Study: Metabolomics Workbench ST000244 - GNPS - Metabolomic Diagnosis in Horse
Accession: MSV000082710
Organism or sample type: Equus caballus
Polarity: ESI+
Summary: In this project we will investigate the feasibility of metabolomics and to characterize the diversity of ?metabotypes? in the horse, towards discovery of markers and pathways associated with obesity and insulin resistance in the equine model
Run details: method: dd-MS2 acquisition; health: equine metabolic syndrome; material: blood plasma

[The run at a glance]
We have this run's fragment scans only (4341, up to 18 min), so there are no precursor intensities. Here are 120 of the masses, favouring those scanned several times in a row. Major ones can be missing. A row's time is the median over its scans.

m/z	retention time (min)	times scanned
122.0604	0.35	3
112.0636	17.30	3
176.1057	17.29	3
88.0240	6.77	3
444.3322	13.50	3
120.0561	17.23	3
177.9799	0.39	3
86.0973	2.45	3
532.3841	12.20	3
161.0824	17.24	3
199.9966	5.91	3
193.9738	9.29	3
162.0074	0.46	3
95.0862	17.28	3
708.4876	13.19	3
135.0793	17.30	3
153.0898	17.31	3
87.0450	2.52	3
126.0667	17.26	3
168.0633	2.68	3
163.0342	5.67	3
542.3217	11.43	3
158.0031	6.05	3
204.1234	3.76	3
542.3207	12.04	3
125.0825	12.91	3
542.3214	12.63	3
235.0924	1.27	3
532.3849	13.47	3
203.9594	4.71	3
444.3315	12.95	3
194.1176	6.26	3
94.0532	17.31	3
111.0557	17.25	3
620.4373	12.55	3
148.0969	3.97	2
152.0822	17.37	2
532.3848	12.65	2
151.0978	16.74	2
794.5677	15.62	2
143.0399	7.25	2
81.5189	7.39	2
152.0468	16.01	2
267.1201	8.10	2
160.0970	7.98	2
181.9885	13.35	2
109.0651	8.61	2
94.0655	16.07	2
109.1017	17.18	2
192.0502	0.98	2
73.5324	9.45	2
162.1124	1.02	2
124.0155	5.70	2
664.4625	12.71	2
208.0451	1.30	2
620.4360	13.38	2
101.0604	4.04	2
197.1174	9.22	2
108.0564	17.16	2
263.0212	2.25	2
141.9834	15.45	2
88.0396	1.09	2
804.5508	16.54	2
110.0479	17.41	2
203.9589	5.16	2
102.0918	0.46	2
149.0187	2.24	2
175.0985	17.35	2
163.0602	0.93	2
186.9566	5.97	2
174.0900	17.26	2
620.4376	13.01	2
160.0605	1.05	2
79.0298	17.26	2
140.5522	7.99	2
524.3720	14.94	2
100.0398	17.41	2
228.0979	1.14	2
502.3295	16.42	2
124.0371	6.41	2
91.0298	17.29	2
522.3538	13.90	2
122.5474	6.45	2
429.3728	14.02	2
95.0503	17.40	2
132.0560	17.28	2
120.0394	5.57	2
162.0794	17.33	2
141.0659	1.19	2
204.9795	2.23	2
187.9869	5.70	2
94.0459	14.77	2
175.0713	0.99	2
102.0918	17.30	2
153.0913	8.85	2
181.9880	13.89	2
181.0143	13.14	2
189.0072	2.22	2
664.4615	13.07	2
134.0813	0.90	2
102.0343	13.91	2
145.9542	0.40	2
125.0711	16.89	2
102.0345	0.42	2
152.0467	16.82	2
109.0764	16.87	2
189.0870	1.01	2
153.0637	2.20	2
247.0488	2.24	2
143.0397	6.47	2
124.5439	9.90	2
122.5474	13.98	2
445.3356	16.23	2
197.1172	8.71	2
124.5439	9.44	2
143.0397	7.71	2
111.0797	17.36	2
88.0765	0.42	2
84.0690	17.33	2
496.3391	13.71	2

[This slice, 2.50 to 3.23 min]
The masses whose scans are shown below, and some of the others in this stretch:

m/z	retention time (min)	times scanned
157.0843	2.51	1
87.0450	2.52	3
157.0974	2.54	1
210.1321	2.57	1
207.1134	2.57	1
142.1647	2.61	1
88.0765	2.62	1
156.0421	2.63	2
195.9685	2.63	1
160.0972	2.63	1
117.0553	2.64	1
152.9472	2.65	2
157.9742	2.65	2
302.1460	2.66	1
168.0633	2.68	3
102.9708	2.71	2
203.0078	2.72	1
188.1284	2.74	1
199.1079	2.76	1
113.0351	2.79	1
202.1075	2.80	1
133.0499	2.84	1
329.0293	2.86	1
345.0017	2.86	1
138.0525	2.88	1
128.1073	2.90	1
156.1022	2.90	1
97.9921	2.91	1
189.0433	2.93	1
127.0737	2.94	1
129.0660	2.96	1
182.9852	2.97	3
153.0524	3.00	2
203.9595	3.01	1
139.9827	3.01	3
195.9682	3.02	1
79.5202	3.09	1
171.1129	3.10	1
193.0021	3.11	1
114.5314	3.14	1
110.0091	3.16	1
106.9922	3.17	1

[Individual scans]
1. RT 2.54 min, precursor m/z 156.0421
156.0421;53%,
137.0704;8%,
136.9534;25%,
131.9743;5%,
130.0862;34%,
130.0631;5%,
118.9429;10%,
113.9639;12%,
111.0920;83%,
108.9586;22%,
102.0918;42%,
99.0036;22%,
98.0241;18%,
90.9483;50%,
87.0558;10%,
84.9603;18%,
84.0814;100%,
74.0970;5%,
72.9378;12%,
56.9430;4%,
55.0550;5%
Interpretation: Ion formula C5H11KNO2+; adduct and structure open. Another ion of the same compound would help confirm this. Much of the strong signal is not assigned to this ion.

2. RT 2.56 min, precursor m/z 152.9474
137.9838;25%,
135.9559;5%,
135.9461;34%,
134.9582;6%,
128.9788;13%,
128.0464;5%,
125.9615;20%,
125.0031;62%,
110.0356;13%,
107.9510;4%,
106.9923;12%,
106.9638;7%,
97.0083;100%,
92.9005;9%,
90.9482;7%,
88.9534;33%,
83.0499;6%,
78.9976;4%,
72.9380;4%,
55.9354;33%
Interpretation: Reads as inorganic or metal-containing ion. Confidence 0.80.

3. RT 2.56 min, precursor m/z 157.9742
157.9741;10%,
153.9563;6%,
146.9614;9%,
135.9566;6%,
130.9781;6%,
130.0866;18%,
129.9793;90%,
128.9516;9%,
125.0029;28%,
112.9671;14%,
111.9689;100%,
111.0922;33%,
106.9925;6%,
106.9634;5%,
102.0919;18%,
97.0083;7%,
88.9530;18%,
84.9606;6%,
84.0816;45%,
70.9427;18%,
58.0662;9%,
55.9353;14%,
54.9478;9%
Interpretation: Reads as inorganic or metal-containing ion. Confidence 0.80.

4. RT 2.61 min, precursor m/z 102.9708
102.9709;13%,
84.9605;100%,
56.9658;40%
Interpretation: Reads as inorganic or metal-containing ion. This scan alone may not settle the call. Confidence 0.72.

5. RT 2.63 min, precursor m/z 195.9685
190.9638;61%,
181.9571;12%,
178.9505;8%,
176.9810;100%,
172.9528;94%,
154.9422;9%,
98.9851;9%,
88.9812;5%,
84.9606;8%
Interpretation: Reads as inorganic or metal-containing ion. Confidence 0.80.

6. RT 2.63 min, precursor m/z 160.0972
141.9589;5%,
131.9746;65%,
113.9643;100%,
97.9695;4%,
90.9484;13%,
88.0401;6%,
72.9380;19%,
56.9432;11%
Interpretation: Ion formula probably C7H14NO3+. This spectrum alone may not be enough to confirm it. Much of the strong signal is not assigned to this ion.

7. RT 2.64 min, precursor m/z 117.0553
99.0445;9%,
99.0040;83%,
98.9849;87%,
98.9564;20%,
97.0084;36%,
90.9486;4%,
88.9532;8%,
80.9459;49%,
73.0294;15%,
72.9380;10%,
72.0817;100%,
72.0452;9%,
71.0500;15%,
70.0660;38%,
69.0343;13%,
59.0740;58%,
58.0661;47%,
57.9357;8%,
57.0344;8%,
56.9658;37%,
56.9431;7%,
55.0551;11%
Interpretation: Precursor loses CH2O2 to 71.0500. By mass alone: 73.0294 C3H5O2+, 72.0452 C3H6NO+, 71.0500 C4H7O+, 69.0343 C4H5O+, 55.0551 C4H7+.

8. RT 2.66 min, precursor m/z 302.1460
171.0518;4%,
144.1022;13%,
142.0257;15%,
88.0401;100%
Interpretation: By mass alone: 88.0401 C3H6NO2+.

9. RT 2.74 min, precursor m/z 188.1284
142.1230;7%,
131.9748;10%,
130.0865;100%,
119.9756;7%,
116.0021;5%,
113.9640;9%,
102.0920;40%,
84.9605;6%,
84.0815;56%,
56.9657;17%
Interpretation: Ion formula probably C9H18NO3+. This spectrum alone may not be enough to confirm it. Confidence 0.79.
Structure candidates for C9H17NO3 [M+H]+, most likely first: 15% CCC(NC(C)CC(C)=O)C(=O)O (in silico); 9% CC(=O)CC(C)NC(C)(C)C(=O)O; 76% something else

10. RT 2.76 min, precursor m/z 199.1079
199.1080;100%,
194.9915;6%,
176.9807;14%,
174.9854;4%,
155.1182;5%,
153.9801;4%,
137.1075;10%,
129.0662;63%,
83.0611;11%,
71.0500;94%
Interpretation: C9H15N2O3+; most likely C9H14N2O3 as [M+H]+. No structure assigned. Confidence 0.77.

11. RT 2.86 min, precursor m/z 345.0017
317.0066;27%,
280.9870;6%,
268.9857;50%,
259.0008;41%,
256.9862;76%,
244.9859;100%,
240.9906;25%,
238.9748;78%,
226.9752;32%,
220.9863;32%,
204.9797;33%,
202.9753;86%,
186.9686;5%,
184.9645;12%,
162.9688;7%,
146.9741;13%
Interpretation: Reads as inorganic or metal-containing ion. Confidence 0.80.

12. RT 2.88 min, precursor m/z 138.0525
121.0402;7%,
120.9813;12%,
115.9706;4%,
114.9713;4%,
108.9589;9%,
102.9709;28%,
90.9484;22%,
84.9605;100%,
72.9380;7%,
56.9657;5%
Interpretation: Ion formula probably C5H9NNaO2+. Another ion of the same compound would help confirm this. Much of the strong signal is not assigned to this ion.

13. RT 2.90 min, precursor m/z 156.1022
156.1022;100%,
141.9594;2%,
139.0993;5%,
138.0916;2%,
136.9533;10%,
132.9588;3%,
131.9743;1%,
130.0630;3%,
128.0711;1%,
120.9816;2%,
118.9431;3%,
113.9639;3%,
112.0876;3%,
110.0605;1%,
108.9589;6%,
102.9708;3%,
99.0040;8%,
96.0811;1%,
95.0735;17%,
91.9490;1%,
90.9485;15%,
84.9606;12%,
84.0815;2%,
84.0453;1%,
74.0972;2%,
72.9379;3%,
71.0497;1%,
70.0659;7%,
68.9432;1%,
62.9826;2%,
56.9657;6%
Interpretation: Ion formula C8H14NO2+; adduct and structure open.

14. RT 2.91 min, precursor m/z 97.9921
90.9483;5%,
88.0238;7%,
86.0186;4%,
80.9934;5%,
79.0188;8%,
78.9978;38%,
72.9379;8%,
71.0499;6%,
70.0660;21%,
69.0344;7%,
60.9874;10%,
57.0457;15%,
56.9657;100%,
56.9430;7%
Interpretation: Unknown.

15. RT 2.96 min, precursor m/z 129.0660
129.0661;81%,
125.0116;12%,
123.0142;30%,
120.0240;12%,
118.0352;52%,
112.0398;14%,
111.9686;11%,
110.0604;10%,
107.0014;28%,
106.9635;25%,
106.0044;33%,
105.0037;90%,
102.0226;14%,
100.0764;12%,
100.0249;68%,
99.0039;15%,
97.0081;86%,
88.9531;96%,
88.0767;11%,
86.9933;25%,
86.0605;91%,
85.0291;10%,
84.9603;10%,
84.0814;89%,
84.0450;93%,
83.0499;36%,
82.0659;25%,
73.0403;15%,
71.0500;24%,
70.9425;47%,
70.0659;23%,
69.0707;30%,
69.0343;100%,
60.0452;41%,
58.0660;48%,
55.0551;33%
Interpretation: Precursor loses NH3 to 112.0398, HNCO to 86.0605, CH3NO to 84.0450. Tentatively 5,6-dihydro thymine, CC1CNC(=O)NC1=O (C5H8N2O2, [M+H]+).

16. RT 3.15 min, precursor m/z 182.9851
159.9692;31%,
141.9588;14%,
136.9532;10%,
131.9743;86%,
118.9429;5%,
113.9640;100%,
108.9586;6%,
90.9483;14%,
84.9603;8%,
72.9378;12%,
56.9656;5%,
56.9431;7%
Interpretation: Reads as inorganic or metal-containing ion. Confidence 0.80.

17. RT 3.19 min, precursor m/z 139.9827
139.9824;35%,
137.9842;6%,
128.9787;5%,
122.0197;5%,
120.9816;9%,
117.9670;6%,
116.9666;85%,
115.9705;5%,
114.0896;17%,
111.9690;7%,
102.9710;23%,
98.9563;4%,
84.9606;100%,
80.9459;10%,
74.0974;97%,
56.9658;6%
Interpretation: Reads as inorganic or metal-containing ion. Confidence 0.80.

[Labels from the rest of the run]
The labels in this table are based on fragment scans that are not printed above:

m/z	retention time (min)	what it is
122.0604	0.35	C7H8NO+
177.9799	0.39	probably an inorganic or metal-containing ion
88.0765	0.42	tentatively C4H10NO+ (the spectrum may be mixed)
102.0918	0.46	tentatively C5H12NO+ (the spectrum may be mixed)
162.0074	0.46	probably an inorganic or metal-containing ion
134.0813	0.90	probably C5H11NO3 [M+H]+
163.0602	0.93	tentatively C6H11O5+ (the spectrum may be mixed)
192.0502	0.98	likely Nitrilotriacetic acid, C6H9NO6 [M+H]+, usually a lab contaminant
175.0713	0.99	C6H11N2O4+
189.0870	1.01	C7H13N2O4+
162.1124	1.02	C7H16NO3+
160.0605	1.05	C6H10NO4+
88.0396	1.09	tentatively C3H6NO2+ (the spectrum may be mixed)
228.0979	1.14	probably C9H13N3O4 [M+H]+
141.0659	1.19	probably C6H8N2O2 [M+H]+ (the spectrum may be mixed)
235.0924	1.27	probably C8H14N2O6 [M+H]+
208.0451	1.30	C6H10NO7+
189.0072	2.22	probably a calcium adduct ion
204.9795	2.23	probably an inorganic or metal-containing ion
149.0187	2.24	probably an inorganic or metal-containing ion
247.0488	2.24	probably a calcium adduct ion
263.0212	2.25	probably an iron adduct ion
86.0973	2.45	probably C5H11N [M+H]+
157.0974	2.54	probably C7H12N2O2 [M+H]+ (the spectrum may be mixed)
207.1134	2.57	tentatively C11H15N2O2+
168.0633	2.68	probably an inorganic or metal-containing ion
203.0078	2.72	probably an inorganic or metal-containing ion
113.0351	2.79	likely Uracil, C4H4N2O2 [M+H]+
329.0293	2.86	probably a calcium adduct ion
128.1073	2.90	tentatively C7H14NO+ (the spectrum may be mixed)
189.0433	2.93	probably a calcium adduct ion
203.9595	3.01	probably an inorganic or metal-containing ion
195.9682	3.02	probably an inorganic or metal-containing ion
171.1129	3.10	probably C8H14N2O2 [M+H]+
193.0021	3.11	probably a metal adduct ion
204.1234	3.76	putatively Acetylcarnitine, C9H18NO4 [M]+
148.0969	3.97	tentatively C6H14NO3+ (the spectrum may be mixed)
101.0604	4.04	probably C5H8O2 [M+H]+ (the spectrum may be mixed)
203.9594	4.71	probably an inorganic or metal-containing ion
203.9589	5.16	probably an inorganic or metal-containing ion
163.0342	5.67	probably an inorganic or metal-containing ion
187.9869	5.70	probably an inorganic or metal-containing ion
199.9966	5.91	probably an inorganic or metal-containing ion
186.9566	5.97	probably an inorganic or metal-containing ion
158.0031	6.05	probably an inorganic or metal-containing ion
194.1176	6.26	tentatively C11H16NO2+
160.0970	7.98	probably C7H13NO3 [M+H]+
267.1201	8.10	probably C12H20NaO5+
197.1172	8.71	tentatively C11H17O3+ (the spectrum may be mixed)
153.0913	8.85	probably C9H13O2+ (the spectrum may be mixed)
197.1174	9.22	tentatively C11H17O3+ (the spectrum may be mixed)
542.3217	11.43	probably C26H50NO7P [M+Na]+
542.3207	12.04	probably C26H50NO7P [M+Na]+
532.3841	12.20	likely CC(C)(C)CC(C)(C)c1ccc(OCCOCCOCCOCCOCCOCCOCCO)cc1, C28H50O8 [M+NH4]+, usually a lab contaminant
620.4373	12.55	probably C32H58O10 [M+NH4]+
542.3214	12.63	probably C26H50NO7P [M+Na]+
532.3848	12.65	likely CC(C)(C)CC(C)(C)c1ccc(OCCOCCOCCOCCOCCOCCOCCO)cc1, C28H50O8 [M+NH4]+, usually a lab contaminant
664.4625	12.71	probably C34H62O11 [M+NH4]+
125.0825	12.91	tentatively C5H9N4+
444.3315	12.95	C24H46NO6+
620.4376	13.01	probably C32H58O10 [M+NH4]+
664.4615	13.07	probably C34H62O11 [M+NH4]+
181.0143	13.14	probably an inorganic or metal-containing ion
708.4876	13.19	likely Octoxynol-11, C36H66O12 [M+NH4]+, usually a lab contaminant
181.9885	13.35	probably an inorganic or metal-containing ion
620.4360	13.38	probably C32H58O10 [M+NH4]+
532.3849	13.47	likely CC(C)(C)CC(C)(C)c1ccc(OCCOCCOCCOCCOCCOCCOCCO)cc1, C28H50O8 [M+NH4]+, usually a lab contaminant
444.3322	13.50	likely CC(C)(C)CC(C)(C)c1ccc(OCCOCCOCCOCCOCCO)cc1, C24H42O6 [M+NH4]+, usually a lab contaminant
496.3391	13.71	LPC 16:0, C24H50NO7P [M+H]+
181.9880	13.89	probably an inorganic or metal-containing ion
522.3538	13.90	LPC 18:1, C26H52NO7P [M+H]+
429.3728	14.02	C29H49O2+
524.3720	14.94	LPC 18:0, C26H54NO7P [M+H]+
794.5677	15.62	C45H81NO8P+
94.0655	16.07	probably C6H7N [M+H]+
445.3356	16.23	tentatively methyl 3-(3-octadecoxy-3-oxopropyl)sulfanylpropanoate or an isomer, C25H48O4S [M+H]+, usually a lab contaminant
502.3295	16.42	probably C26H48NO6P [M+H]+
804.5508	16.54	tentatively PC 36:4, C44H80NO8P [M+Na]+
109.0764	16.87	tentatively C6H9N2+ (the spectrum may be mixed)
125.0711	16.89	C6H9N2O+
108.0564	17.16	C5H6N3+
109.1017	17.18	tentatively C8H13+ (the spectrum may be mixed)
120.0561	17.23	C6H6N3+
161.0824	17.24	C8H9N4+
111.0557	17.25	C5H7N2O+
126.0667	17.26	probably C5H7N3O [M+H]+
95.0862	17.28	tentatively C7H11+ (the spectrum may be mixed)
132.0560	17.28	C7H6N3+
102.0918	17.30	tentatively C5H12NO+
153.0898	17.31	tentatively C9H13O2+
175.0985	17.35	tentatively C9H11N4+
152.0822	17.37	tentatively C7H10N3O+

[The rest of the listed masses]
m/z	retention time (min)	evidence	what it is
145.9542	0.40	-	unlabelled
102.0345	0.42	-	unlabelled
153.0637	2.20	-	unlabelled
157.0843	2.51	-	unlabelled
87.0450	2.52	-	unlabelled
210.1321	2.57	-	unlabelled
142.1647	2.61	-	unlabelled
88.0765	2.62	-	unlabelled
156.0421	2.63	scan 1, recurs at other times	probably C5H11KNO2+ (the spectrum may be mixed) (perhaps background, or a peak's tail)
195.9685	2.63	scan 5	probably an inorganic or metal-containing ion
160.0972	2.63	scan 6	tentatively C7H14NO3+ (the spectrum may be mixed)
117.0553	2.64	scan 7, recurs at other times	unlabelled (perhaps background, or a peak's tail)
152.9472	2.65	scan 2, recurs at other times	probably an inorganic or metal-containing ion (perhaps background, or a peak's tail)
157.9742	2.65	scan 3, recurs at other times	probably an inorganic or metal-containing ion (perhaps background, or a peak's tail)
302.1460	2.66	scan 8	unlabelled
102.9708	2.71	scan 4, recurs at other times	probably an inorganic or metal-containing ion (perhaps background, or a peak's tail)
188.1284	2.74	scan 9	tentatively C9H18NO3+
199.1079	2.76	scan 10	probably C9H14N2O3 [M+H]+
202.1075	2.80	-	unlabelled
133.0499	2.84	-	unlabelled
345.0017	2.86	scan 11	probably an inorganic or metal-containing ion
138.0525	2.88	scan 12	tentatively C5H9NNaO2+ (the spectrum may be mixed)
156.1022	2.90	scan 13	probably C8H14NO2+
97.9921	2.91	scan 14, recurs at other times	unlabelled (perhaps background, or a peak's tail)
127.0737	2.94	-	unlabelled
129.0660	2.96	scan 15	tentatively 5,6-dihydro thymine, C5H8N2O2 [M+H]+
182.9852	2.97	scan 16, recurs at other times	probably an inorganic or metal-containing ion (perhaps background, or a peak's tail)
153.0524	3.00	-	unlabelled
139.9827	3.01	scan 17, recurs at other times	probably an inorganic or metal-containing ion (perhaps background, or a peak's tail)
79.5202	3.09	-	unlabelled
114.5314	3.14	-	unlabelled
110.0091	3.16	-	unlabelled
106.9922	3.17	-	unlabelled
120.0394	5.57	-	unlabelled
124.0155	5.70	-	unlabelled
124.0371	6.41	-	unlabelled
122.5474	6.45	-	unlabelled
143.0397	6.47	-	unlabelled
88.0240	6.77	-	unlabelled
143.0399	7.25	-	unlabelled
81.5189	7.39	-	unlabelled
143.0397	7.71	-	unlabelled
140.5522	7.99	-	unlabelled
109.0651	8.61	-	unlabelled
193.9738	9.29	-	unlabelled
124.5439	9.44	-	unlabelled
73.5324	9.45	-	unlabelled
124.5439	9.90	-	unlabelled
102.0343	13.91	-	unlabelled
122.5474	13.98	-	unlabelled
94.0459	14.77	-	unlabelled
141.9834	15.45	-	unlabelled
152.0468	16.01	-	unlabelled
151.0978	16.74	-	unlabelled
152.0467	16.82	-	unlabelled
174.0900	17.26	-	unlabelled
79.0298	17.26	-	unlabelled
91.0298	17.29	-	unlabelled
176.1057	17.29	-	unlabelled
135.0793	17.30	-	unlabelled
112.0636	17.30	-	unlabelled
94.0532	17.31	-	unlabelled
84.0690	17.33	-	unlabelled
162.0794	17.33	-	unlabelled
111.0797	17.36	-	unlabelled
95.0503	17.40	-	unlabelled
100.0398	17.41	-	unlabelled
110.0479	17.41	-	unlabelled